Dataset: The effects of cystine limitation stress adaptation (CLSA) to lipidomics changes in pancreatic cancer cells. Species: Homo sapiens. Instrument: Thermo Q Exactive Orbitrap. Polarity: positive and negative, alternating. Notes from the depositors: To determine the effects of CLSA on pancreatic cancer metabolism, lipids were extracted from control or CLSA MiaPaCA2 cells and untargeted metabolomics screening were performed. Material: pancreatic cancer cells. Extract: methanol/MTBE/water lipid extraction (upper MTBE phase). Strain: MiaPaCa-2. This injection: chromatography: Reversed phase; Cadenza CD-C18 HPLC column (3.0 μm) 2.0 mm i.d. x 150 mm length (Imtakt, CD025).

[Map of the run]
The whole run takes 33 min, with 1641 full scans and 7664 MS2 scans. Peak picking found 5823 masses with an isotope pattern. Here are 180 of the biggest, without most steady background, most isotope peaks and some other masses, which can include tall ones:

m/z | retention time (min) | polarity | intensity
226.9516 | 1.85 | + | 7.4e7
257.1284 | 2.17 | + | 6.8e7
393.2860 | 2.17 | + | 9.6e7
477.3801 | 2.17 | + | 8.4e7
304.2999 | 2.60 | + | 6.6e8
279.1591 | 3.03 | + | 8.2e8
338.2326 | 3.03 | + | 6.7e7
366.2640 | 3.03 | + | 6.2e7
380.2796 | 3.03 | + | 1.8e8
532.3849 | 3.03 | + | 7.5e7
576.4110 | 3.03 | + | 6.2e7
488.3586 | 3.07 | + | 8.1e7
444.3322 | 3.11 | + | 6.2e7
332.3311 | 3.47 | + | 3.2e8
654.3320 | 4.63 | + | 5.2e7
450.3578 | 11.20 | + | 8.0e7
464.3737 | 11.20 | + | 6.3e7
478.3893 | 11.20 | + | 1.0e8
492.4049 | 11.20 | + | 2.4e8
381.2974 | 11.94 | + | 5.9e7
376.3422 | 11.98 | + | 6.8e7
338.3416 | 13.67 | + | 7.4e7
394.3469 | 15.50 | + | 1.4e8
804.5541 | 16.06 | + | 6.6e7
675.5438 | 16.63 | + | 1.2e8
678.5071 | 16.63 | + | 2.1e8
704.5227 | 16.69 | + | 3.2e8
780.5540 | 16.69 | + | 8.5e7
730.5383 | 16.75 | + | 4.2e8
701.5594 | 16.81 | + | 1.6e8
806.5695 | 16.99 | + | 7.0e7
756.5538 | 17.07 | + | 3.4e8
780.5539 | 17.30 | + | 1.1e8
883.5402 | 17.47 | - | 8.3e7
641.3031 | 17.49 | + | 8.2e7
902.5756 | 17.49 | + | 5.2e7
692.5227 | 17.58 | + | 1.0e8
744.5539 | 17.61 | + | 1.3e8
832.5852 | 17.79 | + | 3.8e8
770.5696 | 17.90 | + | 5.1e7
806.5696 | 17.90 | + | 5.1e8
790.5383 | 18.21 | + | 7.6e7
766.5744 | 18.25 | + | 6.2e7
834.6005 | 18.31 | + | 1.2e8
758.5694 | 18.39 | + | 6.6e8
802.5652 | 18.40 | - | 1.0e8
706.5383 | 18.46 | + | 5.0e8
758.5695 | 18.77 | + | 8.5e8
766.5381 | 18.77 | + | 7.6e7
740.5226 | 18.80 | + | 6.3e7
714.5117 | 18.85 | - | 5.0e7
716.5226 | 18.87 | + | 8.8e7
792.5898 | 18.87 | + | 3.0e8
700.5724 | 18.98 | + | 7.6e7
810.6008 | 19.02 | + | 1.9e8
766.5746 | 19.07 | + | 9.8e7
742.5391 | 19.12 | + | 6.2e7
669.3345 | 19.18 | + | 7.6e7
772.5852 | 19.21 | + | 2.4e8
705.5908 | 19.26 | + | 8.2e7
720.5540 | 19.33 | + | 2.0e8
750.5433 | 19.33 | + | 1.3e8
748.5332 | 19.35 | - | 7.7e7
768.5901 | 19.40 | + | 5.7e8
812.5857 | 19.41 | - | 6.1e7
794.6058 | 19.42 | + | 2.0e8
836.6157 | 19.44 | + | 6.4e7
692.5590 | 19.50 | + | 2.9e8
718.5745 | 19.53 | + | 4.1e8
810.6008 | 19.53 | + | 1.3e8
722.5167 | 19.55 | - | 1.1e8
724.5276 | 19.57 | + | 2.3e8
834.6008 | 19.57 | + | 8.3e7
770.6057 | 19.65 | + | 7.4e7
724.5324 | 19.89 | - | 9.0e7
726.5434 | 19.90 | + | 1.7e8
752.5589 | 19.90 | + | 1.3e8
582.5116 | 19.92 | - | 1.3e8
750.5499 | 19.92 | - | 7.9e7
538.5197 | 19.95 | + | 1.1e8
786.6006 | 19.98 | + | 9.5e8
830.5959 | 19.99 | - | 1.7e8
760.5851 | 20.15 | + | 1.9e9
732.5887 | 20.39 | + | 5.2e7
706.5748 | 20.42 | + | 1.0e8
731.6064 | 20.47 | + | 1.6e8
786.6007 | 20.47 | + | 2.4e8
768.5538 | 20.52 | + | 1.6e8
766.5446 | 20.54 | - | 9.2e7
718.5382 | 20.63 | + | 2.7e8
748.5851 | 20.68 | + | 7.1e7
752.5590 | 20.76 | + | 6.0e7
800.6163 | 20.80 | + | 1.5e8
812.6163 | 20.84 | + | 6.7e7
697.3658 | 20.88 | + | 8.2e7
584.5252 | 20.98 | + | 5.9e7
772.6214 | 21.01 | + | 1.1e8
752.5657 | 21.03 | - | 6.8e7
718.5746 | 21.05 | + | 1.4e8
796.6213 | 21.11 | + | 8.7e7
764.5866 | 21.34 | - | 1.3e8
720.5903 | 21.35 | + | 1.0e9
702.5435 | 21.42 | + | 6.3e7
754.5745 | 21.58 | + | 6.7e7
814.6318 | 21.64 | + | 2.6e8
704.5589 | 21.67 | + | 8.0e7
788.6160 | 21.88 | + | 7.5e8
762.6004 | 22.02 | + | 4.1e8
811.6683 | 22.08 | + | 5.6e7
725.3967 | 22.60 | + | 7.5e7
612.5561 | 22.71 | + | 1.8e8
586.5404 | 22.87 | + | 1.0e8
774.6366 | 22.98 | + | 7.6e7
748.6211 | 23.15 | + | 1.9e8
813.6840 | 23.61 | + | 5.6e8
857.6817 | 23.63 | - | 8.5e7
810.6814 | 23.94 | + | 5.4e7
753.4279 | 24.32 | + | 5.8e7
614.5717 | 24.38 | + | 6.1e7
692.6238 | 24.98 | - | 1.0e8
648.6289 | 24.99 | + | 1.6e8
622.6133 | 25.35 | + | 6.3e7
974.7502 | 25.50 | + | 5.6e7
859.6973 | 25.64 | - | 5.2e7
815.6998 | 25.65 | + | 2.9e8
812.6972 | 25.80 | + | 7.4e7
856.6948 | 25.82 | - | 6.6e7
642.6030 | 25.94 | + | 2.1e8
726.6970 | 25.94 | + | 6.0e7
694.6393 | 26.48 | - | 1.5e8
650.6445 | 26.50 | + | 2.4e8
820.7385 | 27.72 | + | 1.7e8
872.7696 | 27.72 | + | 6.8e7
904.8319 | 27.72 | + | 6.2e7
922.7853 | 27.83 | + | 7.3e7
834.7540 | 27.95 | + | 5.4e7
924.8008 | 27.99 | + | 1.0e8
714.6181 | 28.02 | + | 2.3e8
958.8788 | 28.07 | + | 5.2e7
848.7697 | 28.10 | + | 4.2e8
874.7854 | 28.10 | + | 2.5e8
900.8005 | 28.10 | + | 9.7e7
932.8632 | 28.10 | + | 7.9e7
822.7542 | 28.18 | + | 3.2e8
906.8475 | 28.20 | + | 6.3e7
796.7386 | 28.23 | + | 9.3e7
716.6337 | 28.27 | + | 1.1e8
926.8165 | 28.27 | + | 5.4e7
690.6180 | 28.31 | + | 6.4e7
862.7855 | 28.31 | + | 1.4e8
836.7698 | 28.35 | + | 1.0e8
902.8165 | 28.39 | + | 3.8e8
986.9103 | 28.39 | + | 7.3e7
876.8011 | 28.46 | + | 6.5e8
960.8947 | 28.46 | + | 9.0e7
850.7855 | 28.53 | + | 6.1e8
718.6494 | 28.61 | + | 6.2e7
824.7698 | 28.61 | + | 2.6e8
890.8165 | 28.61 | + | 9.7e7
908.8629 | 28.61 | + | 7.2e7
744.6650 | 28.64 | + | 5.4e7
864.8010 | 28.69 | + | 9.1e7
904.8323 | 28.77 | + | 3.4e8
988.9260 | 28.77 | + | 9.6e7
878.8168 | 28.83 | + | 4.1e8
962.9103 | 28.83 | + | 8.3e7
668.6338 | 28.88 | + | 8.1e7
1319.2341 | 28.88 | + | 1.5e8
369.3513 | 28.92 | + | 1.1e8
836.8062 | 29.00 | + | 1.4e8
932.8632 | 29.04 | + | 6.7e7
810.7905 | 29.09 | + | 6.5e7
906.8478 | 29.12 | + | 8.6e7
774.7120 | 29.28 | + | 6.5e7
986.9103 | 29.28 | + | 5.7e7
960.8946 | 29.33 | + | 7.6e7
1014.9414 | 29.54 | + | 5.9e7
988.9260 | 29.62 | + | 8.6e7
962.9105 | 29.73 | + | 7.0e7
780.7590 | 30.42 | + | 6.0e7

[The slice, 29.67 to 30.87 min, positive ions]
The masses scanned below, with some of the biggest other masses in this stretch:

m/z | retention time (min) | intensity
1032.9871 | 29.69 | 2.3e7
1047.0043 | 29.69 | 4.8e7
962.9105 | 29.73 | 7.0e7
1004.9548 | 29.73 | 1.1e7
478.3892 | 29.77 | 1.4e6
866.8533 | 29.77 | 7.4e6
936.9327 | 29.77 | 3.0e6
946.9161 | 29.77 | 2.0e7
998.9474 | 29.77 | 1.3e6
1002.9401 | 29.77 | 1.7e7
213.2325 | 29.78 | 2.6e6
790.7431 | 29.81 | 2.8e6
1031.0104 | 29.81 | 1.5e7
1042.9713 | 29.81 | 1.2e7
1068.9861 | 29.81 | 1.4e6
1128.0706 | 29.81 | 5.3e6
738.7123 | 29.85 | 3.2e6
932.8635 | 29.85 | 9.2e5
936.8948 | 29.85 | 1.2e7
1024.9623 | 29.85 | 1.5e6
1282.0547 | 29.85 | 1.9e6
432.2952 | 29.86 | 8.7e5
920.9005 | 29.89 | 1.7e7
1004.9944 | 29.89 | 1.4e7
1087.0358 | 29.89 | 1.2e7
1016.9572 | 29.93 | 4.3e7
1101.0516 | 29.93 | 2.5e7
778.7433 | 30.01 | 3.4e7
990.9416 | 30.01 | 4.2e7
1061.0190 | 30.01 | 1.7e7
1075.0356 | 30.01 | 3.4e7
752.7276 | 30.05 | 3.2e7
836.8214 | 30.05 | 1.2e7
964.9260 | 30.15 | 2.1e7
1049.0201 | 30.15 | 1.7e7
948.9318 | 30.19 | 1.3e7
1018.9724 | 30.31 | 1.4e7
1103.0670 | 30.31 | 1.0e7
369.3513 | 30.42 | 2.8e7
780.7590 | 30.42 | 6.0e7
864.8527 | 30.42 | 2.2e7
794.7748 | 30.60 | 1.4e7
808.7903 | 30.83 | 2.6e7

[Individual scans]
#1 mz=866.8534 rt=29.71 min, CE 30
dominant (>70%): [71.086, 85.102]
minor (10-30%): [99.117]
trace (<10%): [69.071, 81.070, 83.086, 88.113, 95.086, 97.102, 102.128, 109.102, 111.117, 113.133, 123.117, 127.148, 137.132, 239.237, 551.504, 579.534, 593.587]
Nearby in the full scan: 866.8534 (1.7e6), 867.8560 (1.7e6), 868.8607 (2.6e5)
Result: Tentative composition C55H112NO5+.
Annotated peaks:
- 71.086 C5H11+
- 81.070 C6H9+
- 83.086 C6H11+
- 85.102 C6H13+
- 95.086 C7H11+
- 97.102 C7H13+
- 99.117 C7H15+
- 109.102 C8H13+
- 239.237 C16H31O+
- 593.587 C39H77O3+

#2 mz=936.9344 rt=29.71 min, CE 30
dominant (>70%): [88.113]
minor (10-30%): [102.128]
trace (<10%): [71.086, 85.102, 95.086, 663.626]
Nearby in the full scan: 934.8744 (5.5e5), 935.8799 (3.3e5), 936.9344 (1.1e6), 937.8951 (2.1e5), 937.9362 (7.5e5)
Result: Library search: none. No formula scored well. By mass alone: 102.128 C6H16N+, 88.113 C5H14N+.

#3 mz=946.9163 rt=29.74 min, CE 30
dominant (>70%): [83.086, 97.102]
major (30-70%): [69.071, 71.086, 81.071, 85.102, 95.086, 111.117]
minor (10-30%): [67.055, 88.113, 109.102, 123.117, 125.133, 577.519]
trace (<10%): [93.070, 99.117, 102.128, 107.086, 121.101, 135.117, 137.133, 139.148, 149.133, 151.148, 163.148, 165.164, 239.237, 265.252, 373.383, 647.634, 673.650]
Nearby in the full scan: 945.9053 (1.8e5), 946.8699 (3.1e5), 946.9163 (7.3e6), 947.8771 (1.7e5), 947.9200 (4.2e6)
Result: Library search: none. No formula scored well. By mass alone: 137.133 C10H17+, 135.117 C10H15+, 125.133 C9H17+, 123.117 C9H15+, 121.101 C9H13+, 111.117 C8H15+, 109.102 C8H13+, 102.128 C6H16N+, 97.102 C7H13+, 95.086 C7H11+, 88.113 C5H14N+, 85.102 C6H13+, 83.086 C6H11+, 81.071 C6H9+, 71.086 C5H11+, 69.071 C5H9+, 67.055 C5H7+.

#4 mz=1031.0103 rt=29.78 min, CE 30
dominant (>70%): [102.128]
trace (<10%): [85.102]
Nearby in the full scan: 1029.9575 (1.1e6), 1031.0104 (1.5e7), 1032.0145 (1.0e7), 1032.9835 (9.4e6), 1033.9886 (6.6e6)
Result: Tentative composition C67H132NO5+.
Annotated peaks:
- 85.102 C6H13+

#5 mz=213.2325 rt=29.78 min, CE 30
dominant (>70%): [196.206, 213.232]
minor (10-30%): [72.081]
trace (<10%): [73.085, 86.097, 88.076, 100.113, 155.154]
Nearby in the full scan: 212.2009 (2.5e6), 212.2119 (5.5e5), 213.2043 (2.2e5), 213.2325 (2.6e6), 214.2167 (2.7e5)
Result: Likely formula C13H28N2 ([M+H]+, ion C13H29N2+).
Annotated peaks:
- 72.081 C4H10N+
- 100.113 C6H14N+
- 155.154 C9H19N2+ loss of C4H10
- 196.206 C13H26N+ loss of NH3
- 213.232 C13H29N2+ precursor

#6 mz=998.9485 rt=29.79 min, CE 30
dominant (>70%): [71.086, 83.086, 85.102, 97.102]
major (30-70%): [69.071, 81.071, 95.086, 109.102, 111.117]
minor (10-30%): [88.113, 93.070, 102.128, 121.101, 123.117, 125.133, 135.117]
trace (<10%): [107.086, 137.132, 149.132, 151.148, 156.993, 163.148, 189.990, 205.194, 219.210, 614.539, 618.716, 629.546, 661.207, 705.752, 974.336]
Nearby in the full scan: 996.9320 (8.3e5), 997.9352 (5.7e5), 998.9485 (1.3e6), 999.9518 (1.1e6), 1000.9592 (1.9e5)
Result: Ion formula C65H124NO5+; adduct and structure open. This ion alone may not settle the call.
Annotated peaks:
- 69.071 C5H9+
- 71.086 C5H11+
- 81.071 C6H9+
- 83.086 C6H11+
- 85.102 C6H13+
- 88.113 C5H14N+
- 93.070 C7H9+
- 95.086 C7H11+
- 97.102 C7H13+
- 102.128 C6H16N+
- 107.086 C8H11+
- 109.102 C8H13+
- 111.117 C8H15+
- 121.101 C9H13+
- 123.117 C9H15+
- 125.133 C9H17+
- 135.117 C10H15+
- 137.132 C10H17+
- 149.132 C11H17+

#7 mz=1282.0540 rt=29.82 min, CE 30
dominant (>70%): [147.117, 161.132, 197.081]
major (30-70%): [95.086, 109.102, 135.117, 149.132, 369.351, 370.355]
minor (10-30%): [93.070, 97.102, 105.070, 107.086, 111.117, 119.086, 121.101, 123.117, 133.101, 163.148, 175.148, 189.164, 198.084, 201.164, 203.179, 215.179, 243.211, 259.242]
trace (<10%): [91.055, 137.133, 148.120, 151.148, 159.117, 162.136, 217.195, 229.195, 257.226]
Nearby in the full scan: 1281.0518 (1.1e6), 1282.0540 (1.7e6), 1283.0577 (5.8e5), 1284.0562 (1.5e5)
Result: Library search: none. No formula scored well. By mass alone: 163.148 C12H19+, 161.132 C12H17+, 159.117 C12H15+, 151.148 C11H19+, 149.132 C11H17+, 147.117 C11H15+, 137.133 C10H17+, 135.117 C10H15+, 133.101 C10H13+, 123.117 C9H15+, 121.101 C9H13+, 119.086 C9H11+, 111.117 C8H15+, 109.102 C8H13+, 107.086 C8H11+, 105.070 C8H9+, 97.102 C7H13+, 95.086 C7H11+, 93.070 C7H9+, 91.055 C7H7+.

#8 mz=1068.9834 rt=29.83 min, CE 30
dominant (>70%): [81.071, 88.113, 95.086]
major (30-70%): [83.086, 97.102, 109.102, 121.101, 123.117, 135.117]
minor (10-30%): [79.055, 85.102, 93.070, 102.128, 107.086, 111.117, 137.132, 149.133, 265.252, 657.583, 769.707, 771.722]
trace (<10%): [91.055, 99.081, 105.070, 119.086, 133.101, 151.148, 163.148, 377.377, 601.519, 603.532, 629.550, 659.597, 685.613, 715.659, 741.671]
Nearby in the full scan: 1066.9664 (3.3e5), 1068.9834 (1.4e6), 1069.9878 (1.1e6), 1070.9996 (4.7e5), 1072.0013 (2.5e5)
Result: Tentative composition C69H128NO6+. What was isolated is the M+2 isotope of that ion.

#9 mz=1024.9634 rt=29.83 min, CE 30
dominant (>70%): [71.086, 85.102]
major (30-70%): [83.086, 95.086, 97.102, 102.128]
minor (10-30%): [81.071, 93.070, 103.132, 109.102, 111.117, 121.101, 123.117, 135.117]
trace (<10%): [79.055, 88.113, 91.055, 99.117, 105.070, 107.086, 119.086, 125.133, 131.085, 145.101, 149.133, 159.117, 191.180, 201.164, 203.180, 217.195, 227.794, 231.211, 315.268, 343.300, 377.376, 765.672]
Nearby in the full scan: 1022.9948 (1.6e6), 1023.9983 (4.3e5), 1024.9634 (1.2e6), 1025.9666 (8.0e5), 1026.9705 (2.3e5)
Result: Tentative composition C67H126NO5+. This ion alone may not settle the call.
Annotated peaks:
- 71.086 C5H11+
- 79.055 C6H7+
- 81.071 C6H9+
- 83.086 C6H11+
- 85.102 C6H13+
- 91.055 C7H7+
- 93.070 C7H9+
- 95.086 C7H11+
- 97.102 C7H13+
- 99.117 C7H15+
- 102.128 C6H16N+
- 105.070 C8H9+
- 107.086 C8H11+
- 109.102 C8H13+
- 111.117 C8H15+
- 119.086 C9H11+
- 121.101 C9H13+
- 123.117 C9H15+
- 125.133 C9H17+
- 135.117 C10H15+
- 315.268 C22H35O+
- 343.300 C24H39O+

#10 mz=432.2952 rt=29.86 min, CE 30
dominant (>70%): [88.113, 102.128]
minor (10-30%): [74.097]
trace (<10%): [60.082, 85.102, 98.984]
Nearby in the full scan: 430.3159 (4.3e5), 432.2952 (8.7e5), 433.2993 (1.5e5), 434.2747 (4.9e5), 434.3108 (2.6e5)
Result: Tentative composition C22H42NO7+.
Annotated peaks:
- 85.102 C6H13+

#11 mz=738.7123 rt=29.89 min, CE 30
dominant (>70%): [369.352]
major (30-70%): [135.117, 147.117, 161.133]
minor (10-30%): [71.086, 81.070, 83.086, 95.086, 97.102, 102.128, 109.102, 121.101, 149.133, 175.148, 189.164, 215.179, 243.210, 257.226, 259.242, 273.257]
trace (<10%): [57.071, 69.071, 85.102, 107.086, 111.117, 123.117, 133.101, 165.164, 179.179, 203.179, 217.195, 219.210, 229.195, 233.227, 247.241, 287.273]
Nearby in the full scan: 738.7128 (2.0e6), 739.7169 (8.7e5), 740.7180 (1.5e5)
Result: Ion formula C50H92NO2+; adduct and structure open.
Annotated peaks:
- 57.071 C4H9+
- 69.071 C5H9+
- 71.086 C5H11+
- 81.070 C6H9+
- 83.086 C6H11+
- 85.102 C6H13+
- 95.086 C7H11+
- 97.102 C7H13+
- 107.086 C8H11+
- 109.102 C8H13+
- 111.117 C8H15+
- 121.101 C9H13+
- 123.117 C9H15+
- 133.101 C10H13+
- 135.117 C10H15+
- 147.117 C11H15+
- 149.133 C11H17+
- 161.133 C12H17+
- 165.164 C12H21+
- 175.148 C13H19+
- 179.179 C13H23+
- 189.164 C14H21+
- 203.179 C15H23+
- 215.179 C16H23+
- 217.195 C16H25+
- 219.210 C16H27+
- 229.195 C17H25+
- 233.227 C17H29+
- 243.210 C18H27+
- 247.241 C18H31+
- 257.226 C19H29+
- 259.242 C19H31+
- 273.257 C20H33+
- 287.273 C21H35+
- 369.352 C27H45+

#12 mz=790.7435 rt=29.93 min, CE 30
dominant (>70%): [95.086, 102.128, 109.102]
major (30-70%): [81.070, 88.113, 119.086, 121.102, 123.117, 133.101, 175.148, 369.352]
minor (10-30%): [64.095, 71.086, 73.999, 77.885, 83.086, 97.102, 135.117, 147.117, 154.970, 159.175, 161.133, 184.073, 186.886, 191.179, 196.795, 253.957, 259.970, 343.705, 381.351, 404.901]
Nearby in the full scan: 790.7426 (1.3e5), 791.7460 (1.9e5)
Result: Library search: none. No formula scored well. By mass alone: 161.133 C12H17+, 147.117 C11H15+, 135.117 C10H15+, 133.101 C10H13+, 123.117 C9H15+, 121.102 C9H13+, 119.086 C9H11+, 109.102 C8H13+, 102.128 C6H16N+, 97.102 C7H13+, 95.086 C7H11+, 88.113 C5H14N+, 83.086 C6H11+, 81.070 C6H9+, 71.086 C5H11+.

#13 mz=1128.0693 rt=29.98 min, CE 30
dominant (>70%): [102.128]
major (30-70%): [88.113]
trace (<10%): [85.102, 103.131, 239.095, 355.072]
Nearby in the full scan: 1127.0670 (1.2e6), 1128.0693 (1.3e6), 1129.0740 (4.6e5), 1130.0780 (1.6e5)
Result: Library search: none. No formula scored well. By mass alone: 102.128 C6H16N+, 88.113 C5H14N+, 85.102 C6H13+.

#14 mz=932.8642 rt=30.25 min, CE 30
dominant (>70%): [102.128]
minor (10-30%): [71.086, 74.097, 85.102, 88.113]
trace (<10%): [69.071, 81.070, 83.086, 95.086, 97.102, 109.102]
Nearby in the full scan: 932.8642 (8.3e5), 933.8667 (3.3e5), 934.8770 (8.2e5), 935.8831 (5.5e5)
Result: Tentative composition C59H114NO6+.
Annotated peaks:
- 69.071 C5H9+
- 71.086 C5H11+
- 81.070 C6H9+
- 83.086 C6H11+
- 85.102 C6H13+
- 95.086 C7H11+
- 97.102 C7H13+

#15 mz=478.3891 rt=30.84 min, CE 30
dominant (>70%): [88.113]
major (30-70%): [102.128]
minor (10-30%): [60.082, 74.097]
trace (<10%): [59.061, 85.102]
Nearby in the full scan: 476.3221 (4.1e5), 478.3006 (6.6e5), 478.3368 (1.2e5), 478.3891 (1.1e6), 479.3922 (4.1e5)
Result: Tentative composition C29H52NO4+.
Annotated peaks:
- 85.102 C6H13+

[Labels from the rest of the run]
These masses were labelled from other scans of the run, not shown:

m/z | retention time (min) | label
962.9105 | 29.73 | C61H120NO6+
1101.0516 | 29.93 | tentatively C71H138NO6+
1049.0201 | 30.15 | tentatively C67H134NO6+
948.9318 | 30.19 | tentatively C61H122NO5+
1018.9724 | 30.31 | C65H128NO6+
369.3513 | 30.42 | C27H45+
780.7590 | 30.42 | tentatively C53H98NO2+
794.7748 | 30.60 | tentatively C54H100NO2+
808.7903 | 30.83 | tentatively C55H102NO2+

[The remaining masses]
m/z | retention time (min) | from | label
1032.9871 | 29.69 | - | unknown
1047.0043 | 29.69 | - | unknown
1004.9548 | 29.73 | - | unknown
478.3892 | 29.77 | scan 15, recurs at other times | tentatively C29H52NO4+ (perhaps background, or a peak's tail)
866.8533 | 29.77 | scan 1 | tentatively C55H112NO5+
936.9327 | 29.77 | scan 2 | unknown
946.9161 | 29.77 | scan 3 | unknown
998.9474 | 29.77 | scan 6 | probably C65H124NO5+
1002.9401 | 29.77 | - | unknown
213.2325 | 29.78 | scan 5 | probably C13H28N2 [M+H]+
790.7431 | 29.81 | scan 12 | unknown
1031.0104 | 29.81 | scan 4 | tentatively C67H132NO5+
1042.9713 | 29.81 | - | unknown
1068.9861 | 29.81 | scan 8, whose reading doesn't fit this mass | unknown
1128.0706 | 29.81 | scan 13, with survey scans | probably an isotope peak of 1127.0673
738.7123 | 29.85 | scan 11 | C50H92NO2+
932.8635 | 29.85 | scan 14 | tentatively C59H114NO6+
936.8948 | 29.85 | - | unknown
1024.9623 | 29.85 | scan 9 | tentatively C67H126NO5+
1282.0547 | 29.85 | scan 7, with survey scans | probably an isotope peak of 1281.0518
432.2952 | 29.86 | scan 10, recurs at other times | tentatively C22H42NO7+ (perhaps background, or a peak's tail)
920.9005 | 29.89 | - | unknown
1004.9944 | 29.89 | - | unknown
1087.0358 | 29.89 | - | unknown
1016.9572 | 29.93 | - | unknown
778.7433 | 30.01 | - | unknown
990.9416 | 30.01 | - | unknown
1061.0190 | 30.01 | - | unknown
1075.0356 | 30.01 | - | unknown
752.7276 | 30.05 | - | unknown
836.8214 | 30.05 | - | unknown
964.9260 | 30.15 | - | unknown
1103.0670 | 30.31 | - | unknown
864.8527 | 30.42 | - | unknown